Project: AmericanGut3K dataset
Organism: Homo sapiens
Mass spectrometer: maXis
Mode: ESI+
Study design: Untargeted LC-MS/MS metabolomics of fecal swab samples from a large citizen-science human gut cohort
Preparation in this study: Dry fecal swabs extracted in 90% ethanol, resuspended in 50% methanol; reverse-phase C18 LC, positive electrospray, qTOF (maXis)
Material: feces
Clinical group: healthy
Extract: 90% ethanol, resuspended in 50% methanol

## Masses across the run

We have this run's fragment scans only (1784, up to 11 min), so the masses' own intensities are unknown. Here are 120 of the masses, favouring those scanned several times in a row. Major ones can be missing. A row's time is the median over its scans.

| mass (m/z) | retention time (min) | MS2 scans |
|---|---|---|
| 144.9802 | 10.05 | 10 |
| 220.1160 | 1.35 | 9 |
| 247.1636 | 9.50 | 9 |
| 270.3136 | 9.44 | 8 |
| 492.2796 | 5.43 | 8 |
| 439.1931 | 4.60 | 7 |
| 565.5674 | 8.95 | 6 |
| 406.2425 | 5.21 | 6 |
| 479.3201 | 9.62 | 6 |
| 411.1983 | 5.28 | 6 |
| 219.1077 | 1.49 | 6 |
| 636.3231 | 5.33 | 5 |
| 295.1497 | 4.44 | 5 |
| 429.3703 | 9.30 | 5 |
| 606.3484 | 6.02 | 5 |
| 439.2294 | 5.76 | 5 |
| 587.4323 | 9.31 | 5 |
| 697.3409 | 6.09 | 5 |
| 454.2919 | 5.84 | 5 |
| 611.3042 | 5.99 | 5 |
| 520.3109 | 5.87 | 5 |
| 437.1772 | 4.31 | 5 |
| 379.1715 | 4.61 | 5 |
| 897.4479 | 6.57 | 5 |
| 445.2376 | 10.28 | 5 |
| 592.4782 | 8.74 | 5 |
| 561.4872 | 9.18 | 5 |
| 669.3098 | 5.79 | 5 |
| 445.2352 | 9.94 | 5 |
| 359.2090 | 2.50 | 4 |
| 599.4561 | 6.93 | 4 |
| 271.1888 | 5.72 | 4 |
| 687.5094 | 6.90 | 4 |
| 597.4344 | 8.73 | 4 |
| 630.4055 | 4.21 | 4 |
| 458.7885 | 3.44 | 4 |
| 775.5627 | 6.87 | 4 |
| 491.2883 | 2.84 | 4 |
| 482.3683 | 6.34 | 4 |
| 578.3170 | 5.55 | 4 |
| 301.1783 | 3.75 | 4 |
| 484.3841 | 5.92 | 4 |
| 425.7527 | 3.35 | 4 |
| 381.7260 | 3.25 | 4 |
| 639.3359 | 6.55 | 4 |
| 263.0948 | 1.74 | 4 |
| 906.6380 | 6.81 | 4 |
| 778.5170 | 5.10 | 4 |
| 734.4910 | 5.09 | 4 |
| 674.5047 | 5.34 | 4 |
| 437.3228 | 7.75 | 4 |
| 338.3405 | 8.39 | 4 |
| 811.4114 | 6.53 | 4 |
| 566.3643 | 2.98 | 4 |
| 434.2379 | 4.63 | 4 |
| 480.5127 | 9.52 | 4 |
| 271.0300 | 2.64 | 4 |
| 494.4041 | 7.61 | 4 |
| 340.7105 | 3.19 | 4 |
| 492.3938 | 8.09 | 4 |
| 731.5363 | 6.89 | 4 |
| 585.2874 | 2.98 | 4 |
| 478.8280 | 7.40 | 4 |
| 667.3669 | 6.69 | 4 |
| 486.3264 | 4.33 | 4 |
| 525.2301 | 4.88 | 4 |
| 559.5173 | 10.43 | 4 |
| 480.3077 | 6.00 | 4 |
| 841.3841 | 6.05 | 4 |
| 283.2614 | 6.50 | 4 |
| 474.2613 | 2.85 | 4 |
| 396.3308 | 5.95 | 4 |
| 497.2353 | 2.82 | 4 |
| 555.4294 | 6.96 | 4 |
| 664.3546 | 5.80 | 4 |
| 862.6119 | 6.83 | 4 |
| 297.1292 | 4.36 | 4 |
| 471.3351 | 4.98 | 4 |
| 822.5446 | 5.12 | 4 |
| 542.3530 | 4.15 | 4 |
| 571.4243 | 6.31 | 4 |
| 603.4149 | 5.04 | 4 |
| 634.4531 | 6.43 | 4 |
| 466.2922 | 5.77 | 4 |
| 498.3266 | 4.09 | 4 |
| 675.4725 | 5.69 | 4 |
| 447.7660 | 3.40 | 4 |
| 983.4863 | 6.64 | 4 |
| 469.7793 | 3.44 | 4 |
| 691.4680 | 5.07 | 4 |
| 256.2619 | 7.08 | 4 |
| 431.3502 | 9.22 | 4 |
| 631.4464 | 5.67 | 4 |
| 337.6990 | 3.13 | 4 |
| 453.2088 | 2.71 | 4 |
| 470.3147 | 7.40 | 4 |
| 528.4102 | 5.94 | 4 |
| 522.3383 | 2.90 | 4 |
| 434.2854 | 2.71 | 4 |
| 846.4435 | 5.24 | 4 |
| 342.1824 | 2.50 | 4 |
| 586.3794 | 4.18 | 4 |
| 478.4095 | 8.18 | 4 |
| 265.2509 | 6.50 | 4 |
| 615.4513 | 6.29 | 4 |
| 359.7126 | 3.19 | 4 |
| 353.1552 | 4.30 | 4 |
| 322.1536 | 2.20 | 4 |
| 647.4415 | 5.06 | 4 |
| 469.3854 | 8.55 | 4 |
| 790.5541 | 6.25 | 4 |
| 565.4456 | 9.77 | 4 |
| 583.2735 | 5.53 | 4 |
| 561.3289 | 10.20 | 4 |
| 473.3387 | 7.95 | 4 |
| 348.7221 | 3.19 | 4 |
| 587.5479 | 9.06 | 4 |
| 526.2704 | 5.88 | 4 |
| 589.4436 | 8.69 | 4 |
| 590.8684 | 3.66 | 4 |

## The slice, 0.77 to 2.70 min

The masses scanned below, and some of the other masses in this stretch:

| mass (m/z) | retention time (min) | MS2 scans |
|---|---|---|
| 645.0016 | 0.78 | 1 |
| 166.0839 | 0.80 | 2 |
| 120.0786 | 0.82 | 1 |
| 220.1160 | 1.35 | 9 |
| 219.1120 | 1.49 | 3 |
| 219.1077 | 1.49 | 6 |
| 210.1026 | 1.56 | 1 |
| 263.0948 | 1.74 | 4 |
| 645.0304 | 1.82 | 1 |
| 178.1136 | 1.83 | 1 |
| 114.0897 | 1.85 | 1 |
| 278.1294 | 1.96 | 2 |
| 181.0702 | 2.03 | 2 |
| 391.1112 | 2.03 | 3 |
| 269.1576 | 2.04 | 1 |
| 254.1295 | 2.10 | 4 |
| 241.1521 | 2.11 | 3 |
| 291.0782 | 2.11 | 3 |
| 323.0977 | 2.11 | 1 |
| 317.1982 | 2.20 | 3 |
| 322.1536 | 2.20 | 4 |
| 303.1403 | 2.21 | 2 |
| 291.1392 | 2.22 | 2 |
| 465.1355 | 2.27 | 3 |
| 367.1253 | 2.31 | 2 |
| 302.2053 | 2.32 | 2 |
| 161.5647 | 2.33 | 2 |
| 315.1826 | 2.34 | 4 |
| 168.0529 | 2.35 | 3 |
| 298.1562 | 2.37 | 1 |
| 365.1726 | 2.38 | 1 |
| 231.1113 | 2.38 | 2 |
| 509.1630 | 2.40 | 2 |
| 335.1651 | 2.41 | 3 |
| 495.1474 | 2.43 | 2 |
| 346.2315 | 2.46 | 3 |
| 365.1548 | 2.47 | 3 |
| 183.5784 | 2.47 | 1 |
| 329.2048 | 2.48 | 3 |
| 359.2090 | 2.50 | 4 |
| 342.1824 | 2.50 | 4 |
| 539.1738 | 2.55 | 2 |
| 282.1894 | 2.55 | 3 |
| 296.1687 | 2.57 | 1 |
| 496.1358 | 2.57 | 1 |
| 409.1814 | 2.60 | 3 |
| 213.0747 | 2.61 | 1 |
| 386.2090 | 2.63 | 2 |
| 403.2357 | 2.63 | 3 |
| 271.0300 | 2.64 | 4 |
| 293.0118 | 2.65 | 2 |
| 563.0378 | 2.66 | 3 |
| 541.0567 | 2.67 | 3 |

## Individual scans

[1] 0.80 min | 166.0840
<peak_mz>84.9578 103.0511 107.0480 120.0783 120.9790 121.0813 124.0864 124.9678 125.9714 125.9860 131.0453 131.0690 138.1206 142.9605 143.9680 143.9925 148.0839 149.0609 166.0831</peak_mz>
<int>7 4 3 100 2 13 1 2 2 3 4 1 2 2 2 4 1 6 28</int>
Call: Neutral losses: CH2O2 to 120.0783. Ranked ion formulas (unconfirmed): C7H13NNaO2+, score 0.09.

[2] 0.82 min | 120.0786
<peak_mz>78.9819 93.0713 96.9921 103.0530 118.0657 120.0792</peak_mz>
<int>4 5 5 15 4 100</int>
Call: Neutral losses: NH3 to 103.0530.

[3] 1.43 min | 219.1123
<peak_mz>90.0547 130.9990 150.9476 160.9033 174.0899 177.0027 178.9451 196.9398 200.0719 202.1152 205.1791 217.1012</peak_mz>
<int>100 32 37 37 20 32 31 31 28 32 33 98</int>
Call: Neutral losses: CH3NO to 174.0899. Assigned product ions: 174.0899 C11H12NO+, 90.0547 C3H8NO2+. C12H15N2O2+; most likely C12H14N2O2 as [M+H]+. No structure assigned.

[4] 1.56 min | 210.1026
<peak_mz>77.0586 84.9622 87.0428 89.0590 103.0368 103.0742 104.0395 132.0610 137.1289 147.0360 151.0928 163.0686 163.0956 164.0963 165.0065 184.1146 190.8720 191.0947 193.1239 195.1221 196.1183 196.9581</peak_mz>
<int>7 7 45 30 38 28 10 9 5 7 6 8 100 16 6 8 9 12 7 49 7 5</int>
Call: No confident match or formula.

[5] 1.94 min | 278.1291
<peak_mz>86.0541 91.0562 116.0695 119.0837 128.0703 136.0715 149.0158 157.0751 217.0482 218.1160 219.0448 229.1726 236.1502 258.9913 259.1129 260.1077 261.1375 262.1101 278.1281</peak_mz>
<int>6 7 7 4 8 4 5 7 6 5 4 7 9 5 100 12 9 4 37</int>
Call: Low-mass fragments fit 157.0751 C10H9N2+. Ranked ion formulas (unconfirmed): C15H21NO2P+, score 0.29.

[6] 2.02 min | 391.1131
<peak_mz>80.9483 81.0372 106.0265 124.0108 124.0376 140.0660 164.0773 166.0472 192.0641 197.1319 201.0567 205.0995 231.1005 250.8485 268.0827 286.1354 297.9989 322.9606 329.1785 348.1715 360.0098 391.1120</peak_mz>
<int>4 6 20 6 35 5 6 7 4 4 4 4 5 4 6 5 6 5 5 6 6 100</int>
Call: Peaks explained: 268.0827 C12H14NO6+, 231.1005 C14H15O3+. Tentative composition C18H19N2O8+.

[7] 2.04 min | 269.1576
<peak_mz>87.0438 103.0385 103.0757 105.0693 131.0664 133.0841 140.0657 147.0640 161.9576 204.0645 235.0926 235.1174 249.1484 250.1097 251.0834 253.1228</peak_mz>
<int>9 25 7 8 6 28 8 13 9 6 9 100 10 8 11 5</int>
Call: Low-mass fragments fit 105.0693 C8H9+, 103.0757 C5H11O2+, 87.0438 C4H7O2+.

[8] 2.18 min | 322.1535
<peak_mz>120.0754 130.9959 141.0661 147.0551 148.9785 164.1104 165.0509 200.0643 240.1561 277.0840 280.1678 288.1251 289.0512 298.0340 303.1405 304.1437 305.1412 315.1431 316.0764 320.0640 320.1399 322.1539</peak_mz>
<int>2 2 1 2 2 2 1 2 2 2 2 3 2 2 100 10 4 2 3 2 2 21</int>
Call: Tentative composition C19H20N3O2+. This scan alone may not settle the call.

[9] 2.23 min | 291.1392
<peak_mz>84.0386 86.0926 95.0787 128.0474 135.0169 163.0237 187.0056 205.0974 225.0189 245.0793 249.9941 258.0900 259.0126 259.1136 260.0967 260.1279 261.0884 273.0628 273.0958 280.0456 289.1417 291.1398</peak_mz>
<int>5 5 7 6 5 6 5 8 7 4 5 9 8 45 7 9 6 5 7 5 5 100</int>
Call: Neutral losses: CH5N to 260.0967, CH4O to 259.1136.

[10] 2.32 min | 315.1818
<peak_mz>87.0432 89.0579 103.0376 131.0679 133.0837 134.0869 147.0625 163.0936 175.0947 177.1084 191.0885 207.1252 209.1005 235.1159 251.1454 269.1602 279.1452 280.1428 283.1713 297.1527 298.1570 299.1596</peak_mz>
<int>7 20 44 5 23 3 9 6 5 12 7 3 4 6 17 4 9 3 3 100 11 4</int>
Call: Reads as magnesium adduct ion (MgC15H31O3S+). (p = 0.50)

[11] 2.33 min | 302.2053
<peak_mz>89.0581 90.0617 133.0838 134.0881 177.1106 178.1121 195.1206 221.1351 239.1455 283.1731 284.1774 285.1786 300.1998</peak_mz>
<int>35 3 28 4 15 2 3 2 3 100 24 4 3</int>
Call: Reads as magnesium adduct ion (MgC16H31O2Na+). (p = 0.53)

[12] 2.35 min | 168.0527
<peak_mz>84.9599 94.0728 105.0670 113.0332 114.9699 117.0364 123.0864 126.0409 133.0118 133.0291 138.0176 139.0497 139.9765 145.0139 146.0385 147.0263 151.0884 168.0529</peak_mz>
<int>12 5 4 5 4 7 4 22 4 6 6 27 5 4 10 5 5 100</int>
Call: Neutral losses: C2H2O to 126.0409. Low-mass fragments fit 139.0497 C6H7N2O2+.

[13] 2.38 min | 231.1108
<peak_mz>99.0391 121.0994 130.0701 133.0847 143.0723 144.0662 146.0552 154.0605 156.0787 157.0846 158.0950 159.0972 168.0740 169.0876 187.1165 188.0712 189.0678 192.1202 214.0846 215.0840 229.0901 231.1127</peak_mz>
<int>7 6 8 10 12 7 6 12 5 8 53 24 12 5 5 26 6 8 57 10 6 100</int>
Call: Neutral losses: NH3 to 214.0846. Low-mass fragments fit 144.0662 C6H10NO3+.

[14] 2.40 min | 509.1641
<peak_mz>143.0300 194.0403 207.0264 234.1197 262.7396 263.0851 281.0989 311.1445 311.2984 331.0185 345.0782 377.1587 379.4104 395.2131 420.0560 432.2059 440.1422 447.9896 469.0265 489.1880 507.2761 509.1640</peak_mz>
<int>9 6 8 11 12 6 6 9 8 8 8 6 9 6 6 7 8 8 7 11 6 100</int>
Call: Tentative composition C22H30NaO12+. This scan alone may not settle the call.

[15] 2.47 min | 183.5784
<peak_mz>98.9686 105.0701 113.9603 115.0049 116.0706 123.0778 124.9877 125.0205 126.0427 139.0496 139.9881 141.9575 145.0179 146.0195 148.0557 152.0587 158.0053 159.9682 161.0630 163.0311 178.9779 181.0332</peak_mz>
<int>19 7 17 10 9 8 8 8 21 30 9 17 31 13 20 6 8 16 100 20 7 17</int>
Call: No annotation.

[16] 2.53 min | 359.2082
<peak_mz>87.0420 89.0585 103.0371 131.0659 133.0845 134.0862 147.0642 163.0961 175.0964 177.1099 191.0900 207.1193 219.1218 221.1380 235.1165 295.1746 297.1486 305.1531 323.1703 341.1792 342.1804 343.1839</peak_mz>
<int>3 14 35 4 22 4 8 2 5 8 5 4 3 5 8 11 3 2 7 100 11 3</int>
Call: Reads as magnesium adduct ion (MgC17H35O4S+). (p = 0.81)

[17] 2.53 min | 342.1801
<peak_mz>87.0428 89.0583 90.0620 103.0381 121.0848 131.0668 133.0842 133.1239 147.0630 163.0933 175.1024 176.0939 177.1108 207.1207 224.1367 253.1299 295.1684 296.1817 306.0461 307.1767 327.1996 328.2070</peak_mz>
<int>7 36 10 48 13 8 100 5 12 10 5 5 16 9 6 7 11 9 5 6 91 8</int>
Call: Reads as magnesium adduct ion (MgC18H28N3S+). (p = 0.64)

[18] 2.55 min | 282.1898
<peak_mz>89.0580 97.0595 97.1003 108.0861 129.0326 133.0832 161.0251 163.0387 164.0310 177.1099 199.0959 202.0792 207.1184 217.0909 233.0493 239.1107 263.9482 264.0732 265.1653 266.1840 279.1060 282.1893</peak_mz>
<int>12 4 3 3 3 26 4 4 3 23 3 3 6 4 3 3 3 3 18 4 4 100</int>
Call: Tentative composition C12H28NO6+. This scan alone may not settle the call.

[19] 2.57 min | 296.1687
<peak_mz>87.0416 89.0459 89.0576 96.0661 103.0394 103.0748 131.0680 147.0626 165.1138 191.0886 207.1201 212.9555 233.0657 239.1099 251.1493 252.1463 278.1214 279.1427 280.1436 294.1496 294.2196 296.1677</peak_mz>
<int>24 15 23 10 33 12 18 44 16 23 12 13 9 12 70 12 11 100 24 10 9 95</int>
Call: Neutral losses: NH3 to 279.1427. Tentative composition C12H26NO7+. This scan alone may not settle the call. (p = 0.62).
Chance of each structure for C12H22O7 [M+NH4]+:
- 1,4,7,10,13,16-hexaoxacyclooctadecan-2-one, O=C1COCCOCCOCCOCCOCCO1, p=0.34
- not listed, p=0.66

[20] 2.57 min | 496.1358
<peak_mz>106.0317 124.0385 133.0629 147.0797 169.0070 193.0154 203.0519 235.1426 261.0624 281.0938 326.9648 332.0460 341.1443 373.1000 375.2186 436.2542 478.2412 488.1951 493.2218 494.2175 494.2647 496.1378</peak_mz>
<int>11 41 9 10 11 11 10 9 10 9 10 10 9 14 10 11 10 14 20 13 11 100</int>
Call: Not annotated.

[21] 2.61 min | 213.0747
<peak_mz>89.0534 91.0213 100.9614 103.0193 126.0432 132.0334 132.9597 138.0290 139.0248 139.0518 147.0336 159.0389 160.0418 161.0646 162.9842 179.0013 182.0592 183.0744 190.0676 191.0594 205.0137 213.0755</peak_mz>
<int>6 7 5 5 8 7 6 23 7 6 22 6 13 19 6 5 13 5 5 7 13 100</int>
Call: Low-mass fragments fit 138.0290 C5H4N3O2+.

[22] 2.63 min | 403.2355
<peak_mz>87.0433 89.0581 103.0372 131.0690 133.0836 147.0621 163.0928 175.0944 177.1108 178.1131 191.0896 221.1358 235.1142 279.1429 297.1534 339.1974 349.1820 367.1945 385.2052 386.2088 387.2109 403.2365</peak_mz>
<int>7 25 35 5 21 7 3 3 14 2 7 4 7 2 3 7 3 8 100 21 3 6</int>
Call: Reads as magnesium adduct ion (MgC14H36N4O6Na+). (p = 0.73)

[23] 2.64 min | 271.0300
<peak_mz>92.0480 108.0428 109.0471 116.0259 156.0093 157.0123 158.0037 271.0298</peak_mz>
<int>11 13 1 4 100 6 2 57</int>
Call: sulfamethizole, C9H10N4O2S2, [M+H]+, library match (level 2). SMILES Cc1nnc(NS(=O)(=O)c2ccc(N)cc2)s1. Class: Benzene and substituted derivatives.

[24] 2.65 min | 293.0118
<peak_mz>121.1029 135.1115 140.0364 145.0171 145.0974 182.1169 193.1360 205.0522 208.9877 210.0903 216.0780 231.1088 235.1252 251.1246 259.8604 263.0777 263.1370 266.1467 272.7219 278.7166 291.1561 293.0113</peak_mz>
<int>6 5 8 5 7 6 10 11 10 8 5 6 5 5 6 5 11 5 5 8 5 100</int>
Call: Comes out with scan 23, and together they fit one molecule, C9H10N4O2S2, as [M+H]+ there and [M+Na]+ here. The ion is then C9H10N4NaO2S2+.

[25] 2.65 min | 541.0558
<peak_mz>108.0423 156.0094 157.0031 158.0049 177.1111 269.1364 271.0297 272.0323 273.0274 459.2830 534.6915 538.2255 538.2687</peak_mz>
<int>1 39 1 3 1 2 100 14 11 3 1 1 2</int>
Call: Comes out with scan 23, and the two masses fit one molecule, C9H10N4O2S2, as [M+H]+ there and [2M+H]+ here. From this scan alone: Possibly a dimer of the ion at 271.0297. Ranked ion formulas (unconfirmed): C16H23NaO17P+, score 0.11.

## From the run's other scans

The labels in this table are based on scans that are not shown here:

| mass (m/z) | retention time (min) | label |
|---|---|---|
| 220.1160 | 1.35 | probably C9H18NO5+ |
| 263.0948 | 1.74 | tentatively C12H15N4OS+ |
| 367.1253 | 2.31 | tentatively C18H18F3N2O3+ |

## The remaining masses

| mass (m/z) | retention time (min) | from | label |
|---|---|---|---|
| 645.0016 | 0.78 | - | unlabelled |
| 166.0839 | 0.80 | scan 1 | unlabelled |
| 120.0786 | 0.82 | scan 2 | unlabelled |
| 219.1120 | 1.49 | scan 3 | probably C12H14N2O2 [M+H]+ |
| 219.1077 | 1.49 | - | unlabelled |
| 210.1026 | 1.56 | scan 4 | unlabelled |
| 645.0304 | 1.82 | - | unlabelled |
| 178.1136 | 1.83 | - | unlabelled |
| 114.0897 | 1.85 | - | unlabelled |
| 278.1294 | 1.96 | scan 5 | unlabelled |
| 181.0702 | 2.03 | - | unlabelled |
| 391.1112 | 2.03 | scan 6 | tentatively C18H19N2O8+ |
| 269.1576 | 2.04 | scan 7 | unlabelled |
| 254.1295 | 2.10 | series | likely a PEG-type polymer or detergent, one of a series 44.026 Da apart in neutral mass |
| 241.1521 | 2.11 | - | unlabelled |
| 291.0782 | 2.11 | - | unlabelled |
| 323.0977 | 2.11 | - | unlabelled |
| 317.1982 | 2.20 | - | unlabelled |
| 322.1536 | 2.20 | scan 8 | tentatively C19H20N3O2+ |
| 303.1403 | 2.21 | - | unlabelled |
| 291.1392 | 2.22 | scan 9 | unlabelled |
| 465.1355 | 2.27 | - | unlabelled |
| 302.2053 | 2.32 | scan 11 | probably a magnesium adduct ion |
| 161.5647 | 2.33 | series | likely a PEG-type polymer or detergent, one of a series 44.026 Da apart in neutral mass |
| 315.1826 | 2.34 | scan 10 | probably a magnesium adduct ion, in a PEG-type series, so probably a contaminant |
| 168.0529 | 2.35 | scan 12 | unlabelled |
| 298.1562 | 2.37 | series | likely a PEG-type polymer or detergent, one of a series 44.026 Da apart in neutral mass |
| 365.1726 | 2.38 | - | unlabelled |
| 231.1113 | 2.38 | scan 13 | unlabelled |
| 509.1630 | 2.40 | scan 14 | tentatively C22H30NaO12+ |
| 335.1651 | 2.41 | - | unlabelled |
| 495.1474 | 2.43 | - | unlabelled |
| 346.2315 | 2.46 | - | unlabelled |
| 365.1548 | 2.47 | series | likely a PEG-type polymer or detergent, one of a series 44.026 Da apart in neutral mass |
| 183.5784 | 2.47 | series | likely a PEG-type polymer or detergent, one of a series 44.026 Da apart in neutral mass |
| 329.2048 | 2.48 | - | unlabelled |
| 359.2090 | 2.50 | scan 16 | probably a magnesium adduct ion, in a PEG-type series, so probably a contaminant |
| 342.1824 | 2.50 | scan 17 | probably a magnesium adduct ion, in a PEG-type series, so probably a contaminant |
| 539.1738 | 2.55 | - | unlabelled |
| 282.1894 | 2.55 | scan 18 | tentatively C12H28NO6+ |
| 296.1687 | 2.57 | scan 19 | tentatively C12H26NO7+ |
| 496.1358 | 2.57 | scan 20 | unlabelled |
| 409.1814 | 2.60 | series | likely a PEG-type polymer or detergent, one of a series 44.026 Da apart in neutral mass |
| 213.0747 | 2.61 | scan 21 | unlabelled |
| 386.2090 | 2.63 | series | likely a PEG-type polymer or detergent, one of a series 44.026 Da apart in neutral mass |
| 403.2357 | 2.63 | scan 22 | probably a magnesium adduct ion, in a PEG-type series, so probably a contaminant |
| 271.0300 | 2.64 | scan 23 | putatively sulfamethizole, C9H10N4O2S2 [M+H]+, often an added standard |
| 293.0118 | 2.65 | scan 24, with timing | probably [M+Na]+ of the molecule that gives 271.0300 (putatively sulfamethizole), often an added standard |
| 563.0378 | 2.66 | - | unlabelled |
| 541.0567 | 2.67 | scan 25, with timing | probably [2M+H]+ of the molecule that gives 271.0300 (putatively sulfamethizole), often an added standard |

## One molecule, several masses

- At 2.64 min, 3 masses probably come from one molecule, putatively sulfamethizole (C9H10N4O2S2), often an added standard: 271.0300 [M+H]+, 293.0118 [M+Na]+ and 541.0567 [2M+H]+.